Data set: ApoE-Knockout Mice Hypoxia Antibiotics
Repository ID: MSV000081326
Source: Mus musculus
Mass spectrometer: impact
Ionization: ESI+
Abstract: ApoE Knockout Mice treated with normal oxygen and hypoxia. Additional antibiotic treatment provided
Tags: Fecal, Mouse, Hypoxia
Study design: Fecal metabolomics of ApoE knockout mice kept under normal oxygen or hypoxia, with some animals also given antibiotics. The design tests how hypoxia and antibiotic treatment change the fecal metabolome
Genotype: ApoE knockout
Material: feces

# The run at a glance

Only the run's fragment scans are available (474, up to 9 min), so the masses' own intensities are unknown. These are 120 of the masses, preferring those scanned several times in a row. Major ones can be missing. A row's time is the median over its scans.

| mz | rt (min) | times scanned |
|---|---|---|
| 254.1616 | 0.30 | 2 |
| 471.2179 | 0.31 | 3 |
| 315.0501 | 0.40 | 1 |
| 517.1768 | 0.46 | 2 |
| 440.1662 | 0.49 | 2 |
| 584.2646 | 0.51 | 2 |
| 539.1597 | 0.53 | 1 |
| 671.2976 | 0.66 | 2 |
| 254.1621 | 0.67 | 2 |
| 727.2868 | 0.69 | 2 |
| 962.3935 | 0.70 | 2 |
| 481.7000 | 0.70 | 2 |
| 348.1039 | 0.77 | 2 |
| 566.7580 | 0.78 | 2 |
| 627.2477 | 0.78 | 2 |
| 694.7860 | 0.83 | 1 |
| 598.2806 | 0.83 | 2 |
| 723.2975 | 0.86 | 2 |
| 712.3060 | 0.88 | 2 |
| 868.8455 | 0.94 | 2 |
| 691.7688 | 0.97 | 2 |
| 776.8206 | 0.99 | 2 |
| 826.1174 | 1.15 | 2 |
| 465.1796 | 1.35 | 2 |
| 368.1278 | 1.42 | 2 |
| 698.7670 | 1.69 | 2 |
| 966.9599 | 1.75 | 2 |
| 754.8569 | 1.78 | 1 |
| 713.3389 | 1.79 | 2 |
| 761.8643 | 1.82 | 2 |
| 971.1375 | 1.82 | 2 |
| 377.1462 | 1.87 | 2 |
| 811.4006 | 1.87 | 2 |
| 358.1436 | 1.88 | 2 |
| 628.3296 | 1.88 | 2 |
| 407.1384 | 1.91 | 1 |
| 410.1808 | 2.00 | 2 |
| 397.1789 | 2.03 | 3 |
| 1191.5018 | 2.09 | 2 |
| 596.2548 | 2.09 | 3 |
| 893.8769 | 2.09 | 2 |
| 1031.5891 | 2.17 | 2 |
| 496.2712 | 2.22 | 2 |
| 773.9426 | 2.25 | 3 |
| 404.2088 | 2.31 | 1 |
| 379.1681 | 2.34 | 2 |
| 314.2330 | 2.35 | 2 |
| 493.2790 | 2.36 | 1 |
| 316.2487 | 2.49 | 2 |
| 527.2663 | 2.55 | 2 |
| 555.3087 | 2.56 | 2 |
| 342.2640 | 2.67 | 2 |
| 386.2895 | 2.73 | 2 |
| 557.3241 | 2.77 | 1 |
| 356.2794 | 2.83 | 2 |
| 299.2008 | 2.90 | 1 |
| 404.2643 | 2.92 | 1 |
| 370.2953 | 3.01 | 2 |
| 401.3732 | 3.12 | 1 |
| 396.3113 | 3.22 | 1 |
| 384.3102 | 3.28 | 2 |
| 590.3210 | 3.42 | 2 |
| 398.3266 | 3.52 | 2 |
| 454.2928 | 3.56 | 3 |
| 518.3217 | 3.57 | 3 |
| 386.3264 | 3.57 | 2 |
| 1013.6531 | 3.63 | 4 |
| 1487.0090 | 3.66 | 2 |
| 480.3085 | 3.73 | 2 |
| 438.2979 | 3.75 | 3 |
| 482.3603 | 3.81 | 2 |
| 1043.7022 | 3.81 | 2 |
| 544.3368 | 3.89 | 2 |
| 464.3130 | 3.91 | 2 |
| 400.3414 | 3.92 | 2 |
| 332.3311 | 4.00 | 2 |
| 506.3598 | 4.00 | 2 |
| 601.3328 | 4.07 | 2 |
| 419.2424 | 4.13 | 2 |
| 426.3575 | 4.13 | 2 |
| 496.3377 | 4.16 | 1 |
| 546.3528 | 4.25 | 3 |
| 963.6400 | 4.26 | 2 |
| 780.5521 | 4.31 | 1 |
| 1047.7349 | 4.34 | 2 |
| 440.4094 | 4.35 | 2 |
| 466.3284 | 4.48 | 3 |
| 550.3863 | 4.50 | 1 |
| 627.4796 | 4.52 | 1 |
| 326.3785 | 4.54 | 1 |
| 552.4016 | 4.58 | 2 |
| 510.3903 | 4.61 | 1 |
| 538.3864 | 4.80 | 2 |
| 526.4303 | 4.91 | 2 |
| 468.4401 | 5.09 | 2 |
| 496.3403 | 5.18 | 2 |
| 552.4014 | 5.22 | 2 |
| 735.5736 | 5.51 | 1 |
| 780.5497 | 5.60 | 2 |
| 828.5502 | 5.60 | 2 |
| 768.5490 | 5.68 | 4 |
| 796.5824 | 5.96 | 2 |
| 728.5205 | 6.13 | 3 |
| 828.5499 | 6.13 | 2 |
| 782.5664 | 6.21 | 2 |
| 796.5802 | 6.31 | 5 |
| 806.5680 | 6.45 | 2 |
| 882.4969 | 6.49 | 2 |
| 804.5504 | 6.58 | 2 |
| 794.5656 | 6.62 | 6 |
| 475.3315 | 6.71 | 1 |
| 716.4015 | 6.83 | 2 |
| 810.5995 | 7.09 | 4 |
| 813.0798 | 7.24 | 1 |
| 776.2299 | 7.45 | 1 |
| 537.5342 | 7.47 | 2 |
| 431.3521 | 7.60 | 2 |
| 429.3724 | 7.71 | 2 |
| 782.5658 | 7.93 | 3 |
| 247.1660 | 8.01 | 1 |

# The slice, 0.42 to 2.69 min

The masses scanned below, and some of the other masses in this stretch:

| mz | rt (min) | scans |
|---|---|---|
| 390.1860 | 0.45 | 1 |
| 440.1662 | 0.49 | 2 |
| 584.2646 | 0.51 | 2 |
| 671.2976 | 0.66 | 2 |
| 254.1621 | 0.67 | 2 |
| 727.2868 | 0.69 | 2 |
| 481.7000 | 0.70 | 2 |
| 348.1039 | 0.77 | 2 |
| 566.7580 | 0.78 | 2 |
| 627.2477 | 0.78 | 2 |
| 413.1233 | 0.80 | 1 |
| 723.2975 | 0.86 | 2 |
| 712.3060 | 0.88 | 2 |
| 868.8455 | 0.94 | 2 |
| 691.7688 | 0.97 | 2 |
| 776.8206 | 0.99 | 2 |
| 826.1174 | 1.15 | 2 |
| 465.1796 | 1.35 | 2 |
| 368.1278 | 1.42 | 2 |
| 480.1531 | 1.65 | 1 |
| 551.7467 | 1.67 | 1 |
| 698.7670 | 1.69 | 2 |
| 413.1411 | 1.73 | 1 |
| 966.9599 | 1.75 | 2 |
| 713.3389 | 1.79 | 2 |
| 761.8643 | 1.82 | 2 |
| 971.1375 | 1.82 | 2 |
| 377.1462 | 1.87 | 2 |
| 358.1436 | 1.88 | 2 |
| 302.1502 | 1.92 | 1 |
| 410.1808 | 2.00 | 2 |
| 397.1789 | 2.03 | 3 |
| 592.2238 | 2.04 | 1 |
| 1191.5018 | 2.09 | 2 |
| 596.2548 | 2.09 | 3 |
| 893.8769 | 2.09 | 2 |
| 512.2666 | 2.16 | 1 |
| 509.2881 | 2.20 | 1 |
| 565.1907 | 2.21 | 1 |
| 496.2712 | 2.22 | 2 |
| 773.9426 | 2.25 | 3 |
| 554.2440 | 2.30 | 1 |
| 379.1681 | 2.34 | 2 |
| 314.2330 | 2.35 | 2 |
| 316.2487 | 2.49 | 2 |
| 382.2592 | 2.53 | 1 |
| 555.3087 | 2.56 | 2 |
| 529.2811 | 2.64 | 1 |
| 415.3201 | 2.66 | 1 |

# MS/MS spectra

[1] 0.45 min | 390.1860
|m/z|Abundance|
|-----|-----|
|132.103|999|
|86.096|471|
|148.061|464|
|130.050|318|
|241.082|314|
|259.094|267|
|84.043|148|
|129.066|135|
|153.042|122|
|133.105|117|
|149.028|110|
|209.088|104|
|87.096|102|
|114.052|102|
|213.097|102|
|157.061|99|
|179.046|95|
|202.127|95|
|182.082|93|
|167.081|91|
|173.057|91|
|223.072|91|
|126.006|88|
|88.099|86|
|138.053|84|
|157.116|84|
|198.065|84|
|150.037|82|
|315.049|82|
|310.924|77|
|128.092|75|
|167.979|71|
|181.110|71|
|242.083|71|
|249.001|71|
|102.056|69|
C16H28N3O8+; most likely C16H27N3O8 as [M+H]+. No structure assigned. Estimated probability 0.93.
Chance of each structure for C16H27N3O8 [M+H]+:
  Glu-Glu-Ile, CCC(C)C(NC(=O)C(CCC(=O)O)NC(=O)C(N)CCC(=O)O)C(=O)O: 0.13
  Glu-Glu-Leu, CC(C)CC(NC(=O)C(CCC(=O)O)NC(=O)C(N)CCC(=O)O)C(=O)O: 0.09
  something else: 0.78
Assigned peaks:
  259.094: C10H15N2O6+
  241.082: C10H13N2O5+
  213.097: C7H17O7+
  198.065: C11H8N3O+
  182.082: C9H12NO3+
  179.046: C8H7N2O3+
  167.081: C8H11N2O2+
  157.061: C6H9N2O3+
  153.042: C7H7NO3+•
  148.061: C5H10NO4+
  132.103: C6H14NO2+
  130.050: C5H8NO3+
  129.066: C5H9N2O2+
  86.096: C5H12N+
  84.043: C4H6NO+

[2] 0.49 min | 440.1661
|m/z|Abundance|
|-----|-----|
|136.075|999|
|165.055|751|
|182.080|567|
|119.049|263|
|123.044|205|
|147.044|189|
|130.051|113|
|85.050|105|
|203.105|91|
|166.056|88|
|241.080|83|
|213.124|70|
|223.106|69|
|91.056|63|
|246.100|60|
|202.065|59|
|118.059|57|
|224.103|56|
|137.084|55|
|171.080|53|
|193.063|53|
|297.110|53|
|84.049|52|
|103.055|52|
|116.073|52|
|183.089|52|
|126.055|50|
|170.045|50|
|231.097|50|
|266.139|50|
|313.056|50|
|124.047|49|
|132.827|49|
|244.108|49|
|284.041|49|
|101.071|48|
C19H26N3O9+; most likely C19H25N3O9 as [M+H]+. No structure assigned. Estimated probability 0.94. Class: Carboxylic acids and derivatives.
Assigned peaks:
  313.056: C13H13O9+
  284.041: C11H10NO8+
  266.139: C14H20NO4+
  244.108: C13H14N3O2+
  241.080: C10H13N2O5+
  231.097: C9H15N2O5+
  224.103: C10H14N3O3+
  213.124: C10H17N2O3+
  202.065: C15H8N+
  182.080: C9H12NO3+
  171.080: C12H11O+
  170.045: C7H8NO4+
  165.055: C9H9O3+
  147.044: C9H7O2+
  136.075: C8H10NO+
  126.055: C6H8NO2+
  123.044: C7H7O2+
  119.049: C8H7O+
  103.055: C8H7+
  101.071: C4H9N2O+

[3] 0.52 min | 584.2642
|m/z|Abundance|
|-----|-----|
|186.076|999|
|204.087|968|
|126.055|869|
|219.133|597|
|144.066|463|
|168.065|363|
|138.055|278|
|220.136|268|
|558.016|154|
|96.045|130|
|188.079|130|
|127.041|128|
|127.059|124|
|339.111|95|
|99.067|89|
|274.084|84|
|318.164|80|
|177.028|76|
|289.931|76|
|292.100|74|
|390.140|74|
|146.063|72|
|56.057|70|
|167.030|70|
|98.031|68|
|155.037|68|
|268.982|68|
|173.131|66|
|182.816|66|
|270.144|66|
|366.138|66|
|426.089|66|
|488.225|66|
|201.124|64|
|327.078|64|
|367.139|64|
C23H42N3O14+; most likely C23H41N3O14 as [M+H]+. No structure assigned. Estimated probability 0.93.
Assigned peaks:
  488.225: C21H34N3O10+
  426.089: C14H20NO14+
  390.140: C16H24NO10+
  366.138: C14H24NO10+
  318.164: C13H24N3O6+
  292.100: C6H18N3O10+
  274.084: C18H12NO2+
  270.144: C12H20N3O4+
  219.133: C9H19N2O4+
  204.087: C8H14NO5+
  201.124: C9H17N2O3+
  186.076: C8H12NO4+
  173.131: C13H17+
  168.065: C8H10NO3+
  167.030: C3H7N2O6+
  144.066: C6H10NO3+
  138.055: C7H8NO2+
  127.041: C9H5N+•
  126.055: C6H8NO2+
  96.045: C5H6NO+

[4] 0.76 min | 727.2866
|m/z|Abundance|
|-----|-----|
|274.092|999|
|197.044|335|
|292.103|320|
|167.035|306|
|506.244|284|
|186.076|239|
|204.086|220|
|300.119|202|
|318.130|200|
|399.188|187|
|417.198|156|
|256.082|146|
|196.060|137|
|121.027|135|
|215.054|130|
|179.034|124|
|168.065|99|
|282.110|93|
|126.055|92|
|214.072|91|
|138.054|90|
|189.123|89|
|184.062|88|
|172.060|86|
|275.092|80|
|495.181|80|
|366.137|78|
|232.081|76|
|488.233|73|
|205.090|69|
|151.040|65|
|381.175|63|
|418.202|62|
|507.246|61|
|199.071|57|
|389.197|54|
Formula candidates: C28H47N4O18+ 0.11.

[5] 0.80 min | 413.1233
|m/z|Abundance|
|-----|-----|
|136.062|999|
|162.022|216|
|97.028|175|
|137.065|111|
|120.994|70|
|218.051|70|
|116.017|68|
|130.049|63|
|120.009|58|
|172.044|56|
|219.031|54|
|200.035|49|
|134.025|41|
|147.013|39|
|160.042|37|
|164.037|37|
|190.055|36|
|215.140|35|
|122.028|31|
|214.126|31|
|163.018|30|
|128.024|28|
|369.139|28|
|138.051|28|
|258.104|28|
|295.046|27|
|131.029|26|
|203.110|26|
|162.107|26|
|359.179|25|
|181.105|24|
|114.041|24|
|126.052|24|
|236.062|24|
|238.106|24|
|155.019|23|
C15H21N6O6S+; most likely C15H20N6O6S as [M+H]+. No structure assigned. Estimated probability 0.93.
Chance of each structure for C15H20N6O6S [M+H]+:
  CC(=O)NC(CSCC1OC(n2cnc3c(N)ncnc32)C(O)C1O)C(=O)O (in silico): 0.22
  something else: 0.78
Assigned peaks:
  162.022: C5H8NO3S+
  136.062: C5H6N5+
  130.049: C5H8NO3+
  116.017: C4H6NOS+
  97.028: C5H5O2+

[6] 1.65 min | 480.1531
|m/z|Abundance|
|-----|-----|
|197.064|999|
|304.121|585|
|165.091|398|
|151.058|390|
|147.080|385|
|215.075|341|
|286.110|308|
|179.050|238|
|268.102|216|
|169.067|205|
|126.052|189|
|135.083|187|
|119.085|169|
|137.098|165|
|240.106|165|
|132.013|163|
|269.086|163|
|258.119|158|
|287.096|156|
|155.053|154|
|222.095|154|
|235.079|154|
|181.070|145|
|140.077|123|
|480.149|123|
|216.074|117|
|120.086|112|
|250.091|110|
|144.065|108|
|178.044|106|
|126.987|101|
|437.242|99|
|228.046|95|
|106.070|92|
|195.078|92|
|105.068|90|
Losses from the precursor: C6H8O6 to 304.121. Low-mass fragments fit 144.065 C6H10NO3+, 119.085 C9H11+.

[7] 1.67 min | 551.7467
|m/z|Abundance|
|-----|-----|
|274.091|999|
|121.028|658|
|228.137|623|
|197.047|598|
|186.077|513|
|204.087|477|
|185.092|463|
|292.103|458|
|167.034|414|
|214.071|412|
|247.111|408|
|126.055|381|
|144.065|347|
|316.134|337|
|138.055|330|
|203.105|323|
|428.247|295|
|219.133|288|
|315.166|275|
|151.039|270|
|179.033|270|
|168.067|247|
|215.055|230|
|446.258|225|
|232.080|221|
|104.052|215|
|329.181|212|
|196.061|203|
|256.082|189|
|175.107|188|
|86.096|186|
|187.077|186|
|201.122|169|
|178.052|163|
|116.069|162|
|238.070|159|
Low-mass fragments fit 144.065 C6H10NO3+, 86.096 C5H12N+. Often a marker: 86.096 (leucine or isoleucine immonium); isomers are possible.

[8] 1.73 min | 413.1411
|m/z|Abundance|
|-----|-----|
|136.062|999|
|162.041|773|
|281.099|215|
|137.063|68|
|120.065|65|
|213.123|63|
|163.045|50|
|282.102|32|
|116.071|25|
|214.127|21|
[M+H]+ of N6-Threonylcarbamoyladenosine (C15H20N6O8); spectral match. CC(O)C(NC(=O)Nc1ncnc2c1ncn2C1OC(CO)C(O)C1O)C(=O)O.
Assigned peaks:
  281.099: C10H13N6O4+
  162.041: C6H4N5O+
  136.062: C5H6N5+ protonated adenine
  120.065: C4H10NO3+

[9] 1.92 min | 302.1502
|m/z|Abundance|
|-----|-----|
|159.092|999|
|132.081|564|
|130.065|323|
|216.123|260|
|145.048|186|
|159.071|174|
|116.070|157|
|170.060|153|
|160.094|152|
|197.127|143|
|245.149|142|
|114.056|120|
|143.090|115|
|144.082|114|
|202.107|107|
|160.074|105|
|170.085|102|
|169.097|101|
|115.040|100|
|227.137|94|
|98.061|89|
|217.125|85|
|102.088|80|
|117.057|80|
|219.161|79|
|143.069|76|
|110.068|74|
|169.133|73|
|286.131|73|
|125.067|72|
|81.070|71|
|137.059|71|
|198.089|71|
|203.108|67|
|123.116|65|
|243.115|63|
[M+H]+ of C16H19N3O3; probably trp-pro, NC(Cc1c[nH]c2ccccc12)C(=O)N1CCCC1C(=O)O or a near isomer. Estimated probability 0.78. Class: Carboxylic acids and derivatives.
Assigned peaks:
  197.127: C10H17N2O2+
  170.060: C11H8NO+
  169.097: C8H13N2O2+
  159.092: C10H11N2+
  144.082: C10H10N+
  137.059: C8H9O2+
  132.081: C9H10N+
  130.065: C9H8N+
  123.116: C9H15+
  116.070: C5H10NO2+
  114.056: C5H8NO2+
  98.061: C5H8NO+
  81.070: C6H9+

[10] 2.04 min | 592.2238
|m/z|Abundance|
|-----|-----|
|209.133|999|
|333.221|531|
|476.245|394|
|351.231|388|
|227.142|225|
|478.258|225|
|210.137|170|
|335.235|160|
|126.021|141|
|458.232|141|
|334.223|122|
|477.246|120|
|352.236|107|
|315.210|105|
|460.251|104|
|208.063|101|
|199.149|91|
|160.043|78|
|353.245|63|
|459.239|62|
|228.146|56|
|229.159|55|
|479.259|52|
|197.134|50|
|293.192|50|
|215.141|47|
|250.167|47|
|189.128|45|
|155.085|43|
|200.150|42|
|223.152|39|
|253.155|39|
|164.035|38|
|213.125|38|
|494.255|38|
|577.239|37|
The ion is C26H42NO10S2+. Estimated probability 0.90. Class: Steroids and steroid derivatives.
Assigned peaks:
  476.245: C23H40O8S+•
  460.251: C22H38NO9+
  458.232: C23H38O7S+•
  351.231: C24H31O2+
  335.235: C24H31O+
  333.221: C24H29O+
  315.210: C24H27+
  293.192: C18H29OS+
  250.167: C12H28NS2+
  229.159: C16H21O+
  227.142: C16H19O+
  215.141: C15H19O+
  209.133: C16H17+
  208.063: C7H14NO4S+
  199.149: C15H19+
  189.128: C13H17O+
  160.043: C6H10NO2S+
  155.085: C12H11+
  126.021: C2H8NO3S+

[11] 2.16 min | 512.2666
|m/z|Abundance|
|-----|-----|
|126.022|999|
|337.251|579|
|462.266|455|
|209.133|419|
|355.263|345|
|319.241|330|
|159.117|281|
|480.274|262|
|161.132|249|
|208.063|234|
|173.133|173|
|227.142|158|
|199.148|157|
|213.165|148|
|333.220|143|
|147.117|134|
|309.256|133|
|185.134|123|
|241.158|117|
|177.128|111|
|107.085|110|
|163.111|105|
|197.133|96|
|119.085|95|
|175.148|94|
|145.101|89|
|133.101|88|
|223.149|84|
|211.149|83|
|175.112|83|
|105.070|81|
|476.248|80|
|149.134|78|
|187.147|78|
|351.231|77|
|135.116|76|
The ion is C26H42NO7S+. Estimated probability 0.99.
Assigned peaks:
  476.248: C26H38NO5S+ (loss of 2 H2O)
  355.263: C24H35O2+
  351.231: C24H31O2+
  337.251: C24H33O+
  333.220: C24H29O+
  319.241: C24H31+
  309.256: C23H33+
  241.158: C17H21O+
  227.142: C16H19O+
  223.149: C17H19+
  213.165: C16H21+
  211.149: C16H19+
  209.133: C16H17+
  208.063: C7H14NO4S+
  199.148: C15H19+
  197.133: C15H17+
  187.147: C14H19+
  177.128: C12H17O+
  175.148: C13H19+
  175.112: C12H15O+
  173.133: C13H17+
  163.111: C11H15O+
  161.132: C12H17+
  159.117: C12H15+
  147.117: C11H15+
  145.101: C11H13+
  135.116: C10H15+
  133.101: C10H13+
  126.022: C2H8NO3S+
  119.085: C9H11+
  107.085: C8H11+
  105.070: C8H9+

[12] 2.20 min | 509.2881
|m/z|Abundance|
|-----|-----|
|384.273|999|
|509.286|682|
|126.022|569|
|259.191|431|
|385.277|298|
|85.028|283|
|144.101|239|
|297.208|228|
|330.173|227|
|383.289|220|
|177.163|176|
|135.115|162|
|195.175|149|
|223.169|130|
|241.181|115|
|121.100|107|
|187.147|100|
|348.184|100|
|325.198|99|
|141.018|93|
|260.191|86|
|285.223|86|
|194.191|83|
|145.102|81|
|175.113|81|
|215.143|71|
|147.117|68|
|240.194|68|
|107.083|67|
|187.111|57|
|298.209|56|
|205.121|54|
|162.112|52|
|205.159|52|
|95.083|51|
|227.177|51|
C23H45N2O8S+; most likely C23H44N2O8S as [M+H]+. No structure assigned. Estimated probability 0.94. Class: Fatty Acyls.
Chance of each structure for C23H44N2O8S [M+H]+:
  C[N+](C)(C)CC(CC(=O)[O-])OC(=O)CCCCCCCCCCCCC(=O)NCCS(=O)(=O)O (in silico): 0.22
  something else: 0.78
Assigned peaks:
  509.286: C23H45N2O8S+ precursor
  384.273: C21H38NO5+
  383.289: C21H39N2O4+
  348.184: C16H30NO5S+
  330.173: C16H28NO4S+
  325.198: C13H29N2O7+
  285.223: C17H33OS+
  259.191: C14H27O4+
  241.181: C14H25O3+
  223.169: C14H23O2+
  215.143: C15H19O+
  205.159: C14H21O+
  205.121: C13H17O2+
  195.175: C13H23O+
  194.191: C13H24N+
  187.147: C14H19+
  187.111: C13H15O+
  177.163: C13H21+
  162.112: C7H16NO3+
  147.117: C11H15+
  145.102: C11H13+
  144.101: C7H14NO2+
  141.018: C6H5O4+
  126.022: C2H8NO3S+
  121.100: C9H13+
  85.028: C4H5O2+

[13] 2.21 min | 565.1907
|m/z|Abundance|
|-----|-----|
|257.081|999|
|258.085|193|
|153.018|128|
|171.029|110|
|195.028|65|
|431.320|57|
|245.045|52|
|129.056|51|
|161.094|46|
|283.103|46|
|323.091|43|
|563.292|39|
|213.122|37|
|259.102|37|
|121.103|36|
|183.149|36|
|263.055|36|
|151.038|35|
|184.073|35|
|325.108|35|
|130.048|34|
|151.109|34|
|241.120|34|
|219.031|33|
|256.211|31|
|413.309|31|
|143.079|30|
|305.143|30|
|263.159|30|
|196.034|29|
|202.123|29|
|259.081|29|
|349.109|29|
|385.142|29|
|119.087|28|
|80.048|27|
C27H33O13+; most likely C27H32O13 as [M+H]+. No structure assigned. Estimated probability 0.78.
Assigned peaks:
  323.091: C19H15O5+
  283.103: C10H19O9+
  257.081: C15H13O4+
  245.045: C13H9O5+
  195.028: C9H7O5+
  171.029: C7H7O5+
  153.018: C7H5O4+

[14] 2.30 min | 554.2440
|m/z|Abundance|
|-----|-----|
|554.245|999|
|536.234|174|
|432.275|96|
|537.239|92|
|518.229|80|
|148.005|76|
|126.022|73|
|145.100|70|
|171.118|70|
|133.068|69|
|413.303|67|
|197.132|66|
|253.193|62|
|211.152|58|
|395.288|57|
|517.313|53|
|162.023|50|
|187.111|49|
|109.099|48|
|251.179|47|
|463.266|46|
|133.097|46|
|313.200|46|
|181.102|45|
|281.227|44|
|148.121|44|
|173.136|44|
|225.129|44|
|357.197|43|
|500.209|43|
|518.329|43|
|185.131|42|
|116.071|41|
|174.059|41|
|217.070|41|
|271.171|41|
Formula candidates: C22H47NNaO7P2S+ 0.12. Losses from the precursor: H2O to 536.234. Low-mass fragments fit 171.118 C13H15+, 116.071 C5H10NO2+.

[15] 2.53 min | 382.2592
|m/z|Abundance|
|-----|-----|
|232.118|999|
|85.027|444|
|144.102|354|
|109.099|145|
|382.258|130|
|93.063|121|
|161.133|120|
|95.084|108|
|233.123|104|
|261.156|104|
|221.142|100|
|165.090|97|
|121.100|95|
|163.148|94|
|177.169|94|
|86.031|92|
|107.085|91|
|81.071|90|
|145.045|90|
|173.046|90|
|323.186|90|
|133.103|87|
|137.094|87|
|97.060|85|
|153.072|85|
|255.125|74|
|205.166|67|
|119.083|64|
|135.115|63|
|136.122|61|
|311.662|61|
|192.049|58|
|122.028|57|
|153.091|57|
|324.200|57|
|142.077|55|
CAR 14:3;O, C21H35NO5, [M+H]+; acylcarnitine by its class-specific fragments.
Assigned peaks:
  382.258: C21H36NO5+ precursor
  323.186: C18H27O5+ (loss of C3H9N)
  232.118: C10H18NO5+
  165.090: C10H13O2+
  163.148: C12H19+
  161.133: C12H17+
  153.091: C9H13O2+
  144.102: C7H14NO2+
  121.100: C9H13+
  107.085: C8H11+

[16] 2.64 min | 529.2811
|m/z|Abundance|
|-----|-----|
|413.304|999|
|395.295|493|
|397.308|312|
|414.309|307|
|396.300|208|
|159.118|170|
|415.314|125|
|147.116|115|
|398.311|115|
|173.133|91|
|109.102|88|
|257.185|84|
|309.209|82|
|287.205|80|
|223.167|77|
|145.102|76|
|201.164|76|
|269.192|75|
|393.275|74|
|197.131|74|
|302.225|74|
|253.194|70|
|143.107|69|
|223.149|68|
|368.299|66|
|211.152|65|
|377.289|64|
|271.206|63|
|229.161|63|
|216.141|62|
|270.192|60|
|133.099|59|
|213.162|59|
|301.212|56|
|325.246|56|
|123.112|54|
The ion is C27H45O8S+. This scan alone may not settle the call. Much of the strong signal is not assigned to this ion.

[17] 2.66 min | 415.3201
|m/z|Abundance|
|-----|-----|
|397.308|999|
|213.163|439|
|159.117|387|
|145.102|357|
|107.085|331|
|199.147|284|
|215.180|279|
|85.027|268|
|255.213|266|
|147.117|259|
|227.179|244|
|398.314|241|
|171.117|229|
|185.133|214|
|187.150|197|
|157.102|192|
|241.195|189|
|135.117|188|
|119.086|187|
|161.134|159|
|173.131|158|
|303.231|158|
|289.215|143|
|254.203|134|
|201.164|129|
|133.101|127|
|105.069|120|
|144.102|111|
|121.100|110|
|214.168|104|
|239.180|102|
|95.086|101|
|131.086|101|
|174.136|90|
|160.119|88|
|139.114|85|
Level 2: trihydroxycholestanoic acid | C27H46O5 | [M+H-2H2O]+ | CC(CCCC(C)C1CCC2C3C(O)CC4CC(O)CCC4(C)C3CC(O)C12C)C(=O)O. Compound class: Lipids and lipid-like molecules / Steroids and steroid derivatives.
Assigned peaks:
  397.308: C27H41O2+ (loss of H2O)
  303.231: C20H31O2+
  289.215: C19H29O2+
  254.203: C19H26+•
  241.195: C18H25+
  239.180: C18H23+
  227.179: C17H23+
  215.180: C16H23+
  213.163: C16H21+
  201.164: C15H21+
  199.147: C15H19+
  185.133: C14H17+
  171.117: C13H15+
  159.117: C12H15+
  157.102: C12H13+
  147.117: C11H15+
  145.102: C11H13+
  135.117: C10H15+
  133.101: C10H13+
  131.086: C10H11+
  121.100: C9H13+
  119.086: C9H11+
  107.085: C8H11+
  105.069: C8H9+
  95.086: C7H11+

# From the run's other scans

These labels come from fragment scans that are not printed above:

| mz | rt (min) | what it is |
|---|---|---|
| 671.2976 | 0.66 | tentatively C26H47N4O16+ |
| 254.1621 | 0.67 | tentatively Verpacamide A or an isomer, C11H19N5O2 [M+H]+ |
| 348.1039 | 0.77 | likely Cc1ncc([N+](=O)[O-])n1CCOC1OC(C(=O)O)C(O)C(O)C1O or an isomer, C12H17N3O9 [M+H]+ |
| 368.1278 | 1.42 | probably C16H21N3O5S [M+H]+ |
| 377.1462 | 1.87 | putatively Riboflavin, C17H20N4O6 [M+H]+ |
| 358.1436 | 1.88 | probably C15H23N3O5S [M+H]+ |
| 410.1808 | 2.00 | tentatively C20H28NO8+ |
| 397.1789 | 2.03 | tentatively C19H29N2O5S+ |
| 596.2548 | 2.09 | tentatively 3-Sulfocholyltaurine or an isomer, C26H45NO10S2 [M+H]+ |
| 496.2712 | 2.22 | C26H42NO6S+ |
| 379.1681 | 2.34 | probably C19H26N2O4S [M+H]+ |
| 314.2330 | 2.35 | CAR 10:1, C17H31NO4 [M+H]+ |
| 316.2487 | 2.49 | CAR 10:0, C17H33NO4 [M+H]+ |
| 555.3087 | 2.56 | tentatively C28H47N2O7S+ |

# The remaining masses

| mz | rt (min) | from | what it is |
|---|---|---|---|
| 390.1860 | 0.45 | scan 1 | probably C16H27N3O8 [M+H]+ |
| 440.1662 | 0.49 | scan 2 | probably C19H25N3O9 [M+H]+ |
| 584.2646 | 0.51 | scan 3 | probably C23H41N3O14 [M+H]+ |
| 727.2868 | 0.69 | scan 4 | unlabelled |
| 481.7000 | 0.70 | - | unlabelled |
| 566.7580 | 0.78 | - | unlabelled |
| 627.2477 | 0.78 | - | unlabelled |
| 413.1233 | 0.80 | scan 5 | probably C15H20N6O6S [M+H]+ |
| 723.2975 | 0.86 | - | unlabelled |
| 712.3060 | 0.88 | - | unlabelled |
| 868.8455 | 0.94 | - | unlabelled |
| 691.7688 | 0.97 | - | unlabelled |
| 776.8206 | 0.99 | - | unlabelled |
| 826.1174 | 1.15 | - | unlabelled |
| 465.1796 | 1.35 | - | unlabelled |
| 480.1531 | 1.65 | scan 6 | unlabelled |
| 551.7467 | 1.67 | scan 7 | unlabelled |
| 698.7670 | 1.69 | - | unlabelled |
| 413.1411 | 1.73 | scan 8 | putatively N6-Threonylcarbamoyladenosine, C15H20N6O8 [M+H]+ |
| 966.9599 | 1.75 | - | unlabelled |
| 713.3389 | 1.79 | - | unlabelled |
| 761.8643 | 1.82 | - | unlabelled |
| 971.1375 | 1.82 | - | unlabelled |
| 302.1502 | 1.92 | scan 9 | likely trp-pro or an isomer, C16H19N3O3 [M+H]+ |
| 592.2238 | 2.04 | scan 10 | C26H42NO10S2+ |
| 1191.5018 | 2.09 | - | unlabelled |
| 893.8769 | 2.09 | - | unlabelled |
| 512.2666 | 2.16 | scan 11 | C26H42NO7S+ |
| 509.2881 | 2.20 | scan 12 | probably C23H44N2O8S [M+H]+ |
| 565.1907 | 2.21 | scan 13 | probably C27H32O13 [M+H]+ |
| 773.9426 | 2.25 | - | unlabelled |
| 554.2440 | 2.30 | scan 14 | unlabelled |
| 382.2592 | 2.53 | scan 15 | CAR 14:3;O, C21H35NO5 [M+H]+ |
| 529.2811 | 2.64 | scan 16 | probably C27H45O8S+ (the spectrum may be mixed) |
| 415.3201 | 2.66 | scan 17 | putatively trihydroxycholestanoic acid, C27H46O5 [M+H-2H2O]+ |